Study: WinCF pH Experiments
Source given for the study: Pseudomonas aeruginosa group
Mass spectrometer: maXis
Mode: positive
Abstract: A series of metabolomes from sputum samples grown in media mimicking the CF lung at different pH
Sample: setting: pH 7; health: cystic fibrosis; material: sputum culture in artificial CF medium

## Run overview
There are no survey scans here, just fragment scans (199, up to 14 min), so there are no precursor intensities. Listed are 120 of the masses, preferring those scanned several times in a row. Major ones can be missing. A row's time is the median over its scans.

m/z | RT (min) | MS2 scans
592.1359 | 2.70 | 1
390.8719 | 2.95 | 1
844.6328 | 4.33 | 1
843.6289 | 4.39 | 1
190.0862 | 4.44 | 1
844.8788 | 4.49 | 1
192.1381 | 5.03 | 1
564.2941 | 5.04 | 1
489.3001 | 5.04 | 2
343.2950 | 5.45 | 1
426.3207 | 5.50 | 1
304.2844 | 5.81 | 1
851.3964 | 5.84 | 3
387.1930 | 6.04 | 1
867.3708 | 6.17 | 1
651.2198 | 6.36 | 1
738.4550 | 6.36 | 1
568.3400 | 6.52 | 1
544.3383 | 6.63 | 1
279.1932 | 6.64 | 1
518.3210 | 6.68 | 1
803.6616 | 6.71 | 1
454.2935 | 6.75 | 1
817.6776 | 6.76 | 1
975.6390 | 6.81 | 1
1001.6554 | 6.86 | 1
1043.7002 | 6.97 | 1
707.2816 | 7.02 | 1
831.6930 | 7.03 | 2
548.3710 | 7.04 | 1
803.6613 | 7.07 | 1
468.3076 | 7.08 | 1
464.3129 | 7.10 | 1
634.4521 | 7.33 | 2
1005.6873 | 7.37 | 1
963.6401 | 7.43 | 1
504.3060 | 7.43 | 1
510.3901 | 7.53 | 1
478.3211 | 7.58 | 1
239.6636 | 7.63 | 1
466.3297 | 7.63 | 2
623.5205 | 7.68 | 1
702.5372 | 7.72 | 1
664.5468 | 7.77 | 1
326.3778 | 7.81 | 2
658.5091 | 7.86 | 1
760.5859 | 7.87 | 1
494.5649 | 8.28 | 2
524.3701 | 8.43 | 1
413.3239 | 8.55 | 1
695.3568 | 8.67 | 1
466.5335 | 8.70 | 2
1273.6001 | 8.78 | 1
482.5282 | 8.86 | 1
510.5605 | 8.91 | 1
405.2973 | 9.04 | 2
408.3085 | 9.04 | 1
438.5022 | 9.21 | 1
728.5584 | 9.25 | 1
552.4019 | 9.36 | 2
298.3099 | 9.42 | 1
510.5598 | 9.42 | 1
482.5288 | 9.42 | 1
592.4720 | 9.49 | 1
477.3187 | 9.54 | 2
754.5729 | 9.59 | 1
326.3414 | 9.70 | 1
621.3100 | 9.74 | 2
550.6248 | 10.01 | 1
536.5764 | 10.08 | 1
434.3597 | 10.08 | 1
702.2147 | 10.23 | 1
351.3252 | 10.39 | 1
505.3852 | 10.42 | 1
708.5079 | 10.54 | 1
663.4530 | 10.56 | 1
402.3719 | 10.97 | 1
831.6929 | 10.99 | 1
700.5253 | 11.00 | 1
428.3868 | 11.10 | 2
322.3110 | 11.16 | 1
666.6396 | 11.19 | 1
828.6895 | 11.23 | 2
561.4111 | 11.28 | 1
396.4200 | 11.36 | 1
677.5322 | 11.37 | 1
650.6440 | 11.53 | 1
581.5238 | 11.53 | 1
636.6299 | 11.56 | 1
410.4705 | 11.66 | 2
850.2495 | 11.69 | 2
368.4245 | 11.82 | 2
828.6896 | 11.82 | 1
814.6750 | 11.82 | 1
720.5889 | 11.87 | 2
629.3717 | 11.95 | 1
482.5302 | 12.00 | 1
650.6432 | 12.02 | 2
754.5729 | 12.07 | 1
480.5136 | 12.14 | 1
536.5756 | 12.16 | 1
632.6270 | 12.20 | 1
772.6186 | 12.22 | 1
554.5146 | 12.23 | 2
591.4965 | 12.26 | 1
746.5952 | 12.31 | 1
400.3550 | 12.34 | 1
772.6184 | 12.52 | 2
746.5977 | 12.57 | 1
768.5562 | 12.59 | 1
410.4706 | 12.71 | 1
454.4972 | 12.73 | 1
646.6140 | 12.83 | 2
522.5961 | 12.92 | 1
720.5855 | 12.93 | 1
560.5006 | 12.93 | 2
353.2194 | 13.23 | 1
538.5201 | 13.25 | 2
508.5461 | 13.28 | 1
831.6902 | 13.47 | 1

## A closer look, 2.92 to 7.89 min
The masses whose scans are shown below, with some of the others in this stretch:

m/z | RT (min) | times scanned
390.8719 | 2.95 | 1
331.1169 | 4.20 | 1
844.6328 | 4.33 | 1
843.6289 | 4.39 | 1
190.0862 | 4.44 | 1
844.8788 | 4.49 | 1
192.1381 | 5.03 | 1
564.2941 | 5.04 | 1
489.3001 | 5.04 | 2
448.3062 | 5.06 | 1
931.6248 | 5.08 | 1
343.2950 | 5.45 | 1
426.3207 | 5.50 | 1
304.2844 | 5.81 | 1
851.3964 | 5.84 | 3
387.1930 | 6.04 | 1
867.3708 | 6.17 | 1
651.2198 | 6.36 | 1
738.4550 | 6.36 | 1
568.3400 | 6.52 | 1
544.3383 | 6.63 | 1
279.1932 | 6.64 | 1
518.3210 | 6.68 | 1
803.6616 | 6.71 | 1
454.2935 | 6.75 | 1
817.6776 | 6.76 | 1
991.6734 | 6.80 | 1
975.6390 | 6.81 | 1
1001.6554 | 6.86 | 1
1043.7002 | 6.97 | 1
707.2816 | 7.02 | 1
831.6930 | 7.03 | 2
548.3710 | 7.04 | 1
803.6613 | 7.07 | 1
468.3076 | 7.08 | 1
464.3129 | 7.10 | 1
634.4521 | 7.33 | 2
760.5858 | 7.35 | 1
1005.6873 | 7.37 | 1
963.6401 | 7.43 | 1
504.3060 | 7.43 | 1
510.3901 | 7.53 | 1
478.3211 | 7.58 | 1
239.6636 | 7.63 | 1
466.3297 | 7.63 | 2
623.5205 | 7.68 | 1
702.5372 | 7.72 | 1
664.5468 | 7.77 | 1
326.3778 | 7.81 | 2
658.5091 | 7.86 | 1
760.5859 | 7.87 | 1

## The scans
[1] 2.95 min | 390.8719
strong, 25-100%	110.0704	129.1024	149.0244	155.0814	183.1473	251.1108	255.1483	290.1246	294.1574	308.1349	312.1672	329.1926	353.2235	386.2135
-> By mass alone: 129.1024 C6H13N2O+, 110.0704 C5H8N3+. Commonly read as 110.0704 (histidine immonium), though other structures fit. No formula scored well. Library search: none.

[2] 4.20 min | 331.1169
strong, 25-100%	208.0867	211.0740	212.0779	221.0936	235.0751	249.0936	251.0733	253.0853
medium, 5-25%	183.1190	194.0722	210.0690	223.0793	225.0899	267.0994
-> Ion C18H19O6+, likely [M+H]+ of C18H18O6; structure open.

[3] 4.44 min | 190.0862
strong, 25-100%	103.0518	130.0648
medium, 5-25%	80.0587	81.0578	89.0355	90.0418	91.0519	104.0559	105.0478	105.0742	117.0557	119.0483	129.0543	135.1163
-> Ion C11H12NO2+, likely [M+H]+ of C11H11NO2; structure open. Confidence 0.94.
Assigned peaks:
- 119.0483: C8H7O+ (C3H5NO lost)
- 130.0648: C9H8N+ (C2H4O2 lost)

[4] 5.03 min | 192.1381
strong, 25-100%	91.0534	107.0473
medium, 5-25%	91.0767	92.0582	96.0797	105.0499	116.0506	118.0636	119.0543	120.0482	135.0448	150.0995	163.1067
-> Ion formula C12H18NO+; adduct and structure open. Confidence 1.00.
Assigned peaks:
- 91.0534: C7H7+
- 96.0797: C6H10N+ (C6H8O lost)

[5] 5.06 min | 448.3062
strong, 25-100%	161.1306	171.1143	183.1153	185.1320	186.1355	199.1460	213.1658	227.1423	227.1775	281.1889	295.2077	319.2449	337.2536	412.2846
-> Ion formula C26H42NO5+; adduct and structure open. This scan alone may not settle the call.

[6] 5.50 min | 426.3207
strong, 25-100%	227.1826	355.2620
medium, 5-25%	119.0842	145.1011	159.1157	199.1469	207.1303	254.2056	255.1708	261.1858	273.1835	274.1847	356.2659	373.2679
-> Likely cholic acid, CC(CCC(=O)O)C1CCC2C3C(O)CC4CC(O)CCC4(C)C3CC(O)C12C or a close isomer (C24H40O5, [M+NH4]+). Some main peaks are unassigned, so the spectrum may be mixed.

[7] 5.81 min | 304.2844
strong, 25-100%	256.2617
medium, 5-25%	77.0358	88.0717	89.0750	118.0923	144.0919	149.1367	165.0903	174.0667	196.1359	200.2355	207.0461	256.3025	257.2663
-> Best ion formula, uncertain: C17H38NO3+.

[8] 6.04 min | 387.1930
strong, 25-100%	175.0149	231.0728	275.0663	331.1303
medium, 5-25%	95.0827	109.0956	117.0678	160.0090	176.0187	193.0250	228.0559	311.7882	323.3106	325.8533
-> Best ion formula, uncertain: C21H27N2O5+. This scan alone may not settle the call.

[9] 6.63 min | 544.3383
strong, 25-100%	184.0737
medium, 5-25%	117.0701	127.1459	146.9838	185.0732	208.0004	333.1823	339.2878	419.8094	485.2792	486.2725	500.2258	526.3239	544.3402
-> Ion C28H51NO7P+, likely [M+H]+ of C28H50NO7P; structure open. Confidence 0.74.
Assigned peaks:
- 117.0701: C9H9+
- 146.9838: C4H4O4P+
- 208.0004: C5H7NO6P+
- 333.1823: C16H30O5P+
- 339.2878: C21H39O3+
- 486.2725: C25H43O7P+•
- 544.3402: precursor

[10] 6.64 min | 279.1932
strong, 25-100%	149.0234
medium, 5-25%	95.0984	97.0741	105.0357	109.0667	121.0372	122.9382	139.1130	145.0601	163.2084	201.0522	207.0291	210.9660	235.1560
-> No formula scored well. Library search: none.

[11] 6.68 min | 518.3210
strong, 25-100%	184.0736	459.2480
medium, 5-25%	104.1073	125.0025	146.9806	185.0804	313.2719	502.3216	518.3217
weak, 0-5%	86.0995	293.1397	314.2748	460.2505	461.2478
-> Ion formula C24H50NNaO7P+; adduct and structure open. Confidence 1.00.
Assigned peaks:
- 104.1073: C5H14NO+
- 146.9806: C2H5NaO4P+
- 185.0804: C9H13O4+
- 313.2719: C19H37O3+
- 459.2480: C21H41NaO7P+ (C3H9N lost)
- 518.3217: precursor

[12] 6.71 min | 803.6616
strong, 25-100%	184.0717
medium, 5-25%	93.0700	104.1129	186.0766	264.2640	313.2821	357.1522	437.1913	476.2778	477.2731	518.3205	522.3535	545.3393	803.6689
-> Tentatively the lipid SM 40:1;O3 (C45H91N2O7P, [M+H]+). Confidence 0.58.
Assigned peaks:
- 93.0700: C7H9+
- 522.3535: C26H53NO7P+
- 803.6689: precursor

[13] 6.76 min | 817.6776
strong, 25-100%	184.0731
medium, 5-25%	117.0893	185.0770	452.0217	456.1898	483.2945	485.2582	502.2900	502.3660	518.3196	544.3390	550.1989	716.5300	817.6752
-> Tentatively the lipid PC O-38:2 (C46H90NO7P, [M+NH4]+). Confidence 0.58.
Assigned peaks:
- 502.3660: C27H53NO5P+
- 817.6752: precursor

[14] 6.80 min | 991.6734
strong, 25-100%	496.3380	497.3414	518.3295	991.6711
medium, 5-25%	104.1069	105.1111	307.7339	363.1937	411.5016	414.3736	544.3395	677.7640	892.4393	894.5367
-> Tentatively the lipid LPC 16:0 (C24H50NO7P, [2M+H]+). This ion alone may not settle the call. Confidence 0.54.
Assigned peaks:
- 104.1069: C5H14NO+
- 414.3736: C28H48NO+
- 496.3380: C24H51NO7P+
- 677.7640: C46H97N2+
- 991.6711: precursor

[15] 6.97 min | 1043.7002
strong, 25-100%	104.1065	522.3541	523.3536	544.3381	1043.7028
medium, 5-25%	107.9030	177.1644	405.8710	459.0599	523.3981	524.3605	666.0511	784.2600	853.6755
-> Best ion formula, uncertain: C52H105N2O14P2+. This scan alone may not settle the call. Some main peaks are unassigned, so the spectrum may be mixed.

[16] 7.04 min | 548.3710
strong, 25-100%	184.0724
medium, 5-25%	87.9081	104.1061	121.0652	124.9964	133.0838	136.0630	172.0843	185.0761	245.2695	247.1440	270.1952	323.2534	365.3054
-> Level 3: LPC 20:2 | C28H54NO7P | [M+H]+.
Assigned peaks:
- 104.1061: C5H14NO+
- 121.0652: C8H9O+
- 247.1440: C12H24O3P+
- 365.3054: C23H41O3+

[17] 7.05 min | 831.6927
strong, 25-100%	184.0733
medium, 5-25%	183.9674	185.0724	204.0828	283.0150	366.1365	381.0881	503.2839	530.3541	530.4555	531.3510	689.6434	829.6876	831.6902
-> Ion C47H96N2O7P+, likely [M+NH4]+ of C47H92NO7P; structure open. Confidence 0.75.

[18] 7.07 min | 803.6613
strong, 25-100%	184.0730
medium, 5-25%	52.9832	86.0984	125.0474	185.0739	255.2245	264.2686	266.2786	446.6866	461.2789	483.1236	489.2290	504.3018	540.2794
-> Best ion formula, uncertain: C45H92N2O7P+.
Assigned peaks:
- 264.2686: C18H34N+

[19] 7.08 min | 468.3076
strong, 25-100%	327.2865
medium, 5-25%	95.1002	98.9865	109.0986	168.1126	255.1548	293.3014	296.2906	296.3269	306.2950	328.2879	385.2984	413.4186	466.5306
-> Ion formula C22H47NO7P+; adduct and structure open. This scan alone may not settle the call.

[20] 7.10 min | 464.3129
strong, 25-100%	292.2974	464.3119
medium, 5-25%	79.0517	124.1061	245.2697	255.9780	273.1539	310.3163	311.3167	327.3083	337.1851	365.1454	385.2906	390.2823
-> Ion formula C23H47NO6P+; adduct and structure open. This scan alone may not settle the call.

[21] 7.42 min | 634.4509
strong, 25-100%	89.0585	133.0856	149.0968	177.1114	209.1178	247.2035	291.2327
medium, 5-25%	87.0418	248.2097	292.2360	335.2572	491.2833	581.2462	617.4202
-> Ion formula C33H64NO10+; adduct and structure open. This scan alone may not settle the call.

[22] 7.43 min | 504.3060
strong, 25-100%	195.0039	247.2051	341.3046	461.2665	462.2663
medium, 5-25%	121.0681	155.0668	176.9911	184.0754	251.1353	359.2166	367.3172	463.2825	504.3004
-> Best ion formula, uncertain: C23H48NNaO7P+.

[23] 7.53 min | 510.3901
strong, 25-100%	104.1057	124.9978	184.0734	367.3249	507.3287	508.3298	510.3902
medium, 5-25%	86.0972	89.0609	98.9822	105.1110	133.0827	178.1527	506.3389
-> Ion formula C26H57NO6P+; adduct and structure open. Some main peaks are unassigned, so the spectrum may be mixed.

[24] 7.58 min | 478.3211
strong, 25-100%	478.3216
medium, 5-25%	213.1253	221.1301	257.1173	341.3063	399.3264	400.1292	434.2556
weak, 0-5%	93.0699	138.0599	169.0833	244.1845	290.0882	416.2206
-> Best ion formula, uncertain: C33H40N3+. This scan alone may not settle the call.

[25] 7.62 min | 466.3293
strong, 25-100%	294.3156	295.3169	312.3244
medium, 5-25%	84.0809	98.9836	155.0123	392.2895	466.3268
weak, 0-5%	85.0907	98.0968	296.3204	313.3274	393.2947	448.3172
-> Ion C23H49NO6P+, likely [M+H]+ of C23H48NO6P; structure open. Confidence 0.95.
Assigned peaks:
- 84.0809: C5H10N+
- 98.0968: C6H12N+
- 98.9836: H4O4P+
- 294.3156: C20H40N+
- 312.3244: C20H42NO+
- 392.2895: C20H43NO4P+ (C3H6O2 lost)
- 448.3172: C23H47NO5P+ (H2O lost)
- 466.3268: precursor
Structure candidates for C23H48NO6P [M+H]+, most likely first:
- CCCCCCCCC=CCCCCCCCCNCCOP(=O)(O)OCC(O)CO (in silico), p=0.09
- none of these, p=0.91

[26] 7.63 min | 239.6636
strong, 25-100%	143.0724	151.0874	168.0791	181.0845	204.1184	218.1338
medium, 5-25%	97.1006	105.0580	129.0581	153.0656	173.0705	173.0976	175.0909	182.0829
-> No formula scored well. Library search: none.

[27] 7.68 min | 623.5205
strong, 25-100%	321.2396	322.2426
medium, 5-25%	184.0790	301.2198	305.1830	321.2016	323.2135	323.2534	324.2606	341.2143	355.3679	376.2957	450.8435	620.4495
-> Ion formula C36H72NaO6+; adduct and structure open. This scan alone may not settle the call. Confidence 0.91.
Assigned peaks:
- 321.2396: C18H34NaO3+
- 323.2534: C18H36NaO3+

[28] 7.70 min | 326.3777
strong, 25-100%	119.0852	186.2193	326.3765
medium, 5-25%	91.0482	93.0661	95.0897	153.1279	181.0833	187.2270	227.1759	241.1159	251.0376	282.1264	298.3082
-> Best ion formula, uncertain: C22H48N+. Some main peaks are unassigned, so the spectrum may be mixed.

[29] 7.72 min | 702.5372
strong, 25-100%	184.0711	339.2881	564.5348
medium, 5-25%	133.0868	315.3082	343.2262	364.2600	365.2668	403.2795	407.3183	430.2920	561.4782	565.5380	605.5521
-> By mass alone: 133.0868 C6H13O3+. Commonly read as 133.0868 (polyethylene glycol unit), though other structures fit. No formula scored well. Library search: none.

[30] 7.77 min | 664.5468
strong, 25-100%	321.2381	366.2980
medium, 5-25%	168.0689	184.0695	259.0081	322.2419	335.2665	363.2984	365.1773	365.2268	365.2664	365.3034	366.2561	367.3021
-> Best ion formula, uncertain: C40H74NO6+. This scan alone may not settle the call.

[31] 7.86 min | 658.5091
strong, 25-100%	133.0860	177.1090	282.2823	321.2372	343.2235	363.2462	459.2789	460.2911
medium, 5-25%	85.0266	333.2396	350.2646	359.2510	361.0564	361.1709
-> Best ion formula, uncertain: C33H72NO11+. This scan alone may not settle the call.

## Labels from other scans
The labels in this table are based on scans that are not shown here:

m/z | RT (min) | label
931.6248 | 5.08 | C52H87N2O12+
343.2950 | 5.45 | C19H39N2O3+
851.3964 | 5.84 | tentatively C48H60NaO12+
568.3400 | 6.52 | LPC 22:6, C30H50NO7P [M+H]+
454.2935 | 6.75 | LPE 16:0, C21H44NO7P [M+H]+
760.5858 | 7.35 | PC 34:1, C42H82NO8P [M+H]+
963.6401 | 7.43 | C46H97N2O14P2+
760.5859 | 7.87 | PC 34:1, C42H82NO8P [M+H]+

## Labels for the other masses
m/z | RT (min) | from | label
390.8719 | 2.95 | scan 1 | unlabelled
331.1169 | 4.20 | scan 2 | probably C18H18O6 [M+H]+
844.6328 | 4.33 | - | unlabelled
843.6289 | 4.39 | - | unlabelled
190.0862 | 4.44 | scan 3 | probably C11H11NO2 [M+H]+
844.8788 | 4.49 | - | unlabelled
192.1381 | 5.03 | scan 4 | C12H18NO+
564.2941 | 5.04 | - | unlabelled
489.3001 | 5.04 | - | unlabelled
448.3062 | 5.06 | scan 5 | probably C26H42NO5+
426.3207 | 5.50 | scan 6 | likely cholic acid or an isomer, C24H40O5 [M+NH4]+ (the spectrum may be mixed)
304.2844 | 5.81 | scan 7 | tentatively C17H38NO3+
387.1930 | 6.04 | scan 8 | tentatively C21H27N2O5+
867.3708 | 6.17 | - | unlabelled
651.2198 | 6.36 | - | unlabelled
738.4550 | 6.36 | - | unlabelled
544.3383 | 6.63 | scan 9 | probably C28H50NO7P [M+H]+
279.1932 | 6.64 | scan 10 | unlabelled
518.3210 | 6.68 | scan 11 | C24H50NNaO7P+
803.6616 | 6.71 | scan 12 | tentatively SM 40:1;O3, C45H91N2O7P [M+H]+
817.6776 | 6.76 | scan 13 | tentatively PC O-38:2, C46H90NO7P [M+NH4]+
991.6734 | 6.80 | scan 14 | tentatively LPC 16:0, C24H50NO7P [2M+H]+
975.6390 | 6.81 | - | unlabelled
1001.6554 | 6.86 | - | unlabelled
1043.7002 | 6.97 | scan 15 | tentatively C52H105N2O14P2+ (the spectrum may be mixed)
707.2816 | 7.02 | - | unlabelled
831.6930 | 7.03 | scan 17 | probably C47H92NO7P [M+NH4]+
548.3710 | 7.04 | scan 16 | LPC 20:2, C28H54NO7P [M+H]+
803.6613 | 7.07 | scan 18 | tentatively C45H92N2O7P+
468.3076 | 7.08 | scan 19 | probably C22H47NO7P+
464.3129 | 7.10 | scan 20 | probably C23H47NO6P+
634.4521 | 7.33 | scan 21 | probably C33H64NO10+
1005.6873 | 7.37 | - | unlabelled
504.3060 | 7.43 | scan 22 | tentatively C23H48NNaO7P+
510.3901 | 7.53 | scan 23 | probably C26H57NO6P+ (the spectrum may be mixed)
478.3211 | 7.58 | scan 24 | tentatively C33H40N3+
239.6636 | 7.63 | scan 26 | unlabelled
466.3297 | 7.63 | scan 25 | probably C23H48NO6P [M+H]+
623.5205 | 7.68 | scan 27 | probably C36H72NaO6+
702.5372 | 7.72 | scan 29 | unlabelled
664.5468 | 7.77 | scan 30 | tentatively C40H74NO6+
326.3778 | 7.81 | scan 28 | tentatively C22H48N+ (the spectrum may be mixed)
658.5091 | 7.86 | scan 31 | tentatively C33H72NO11+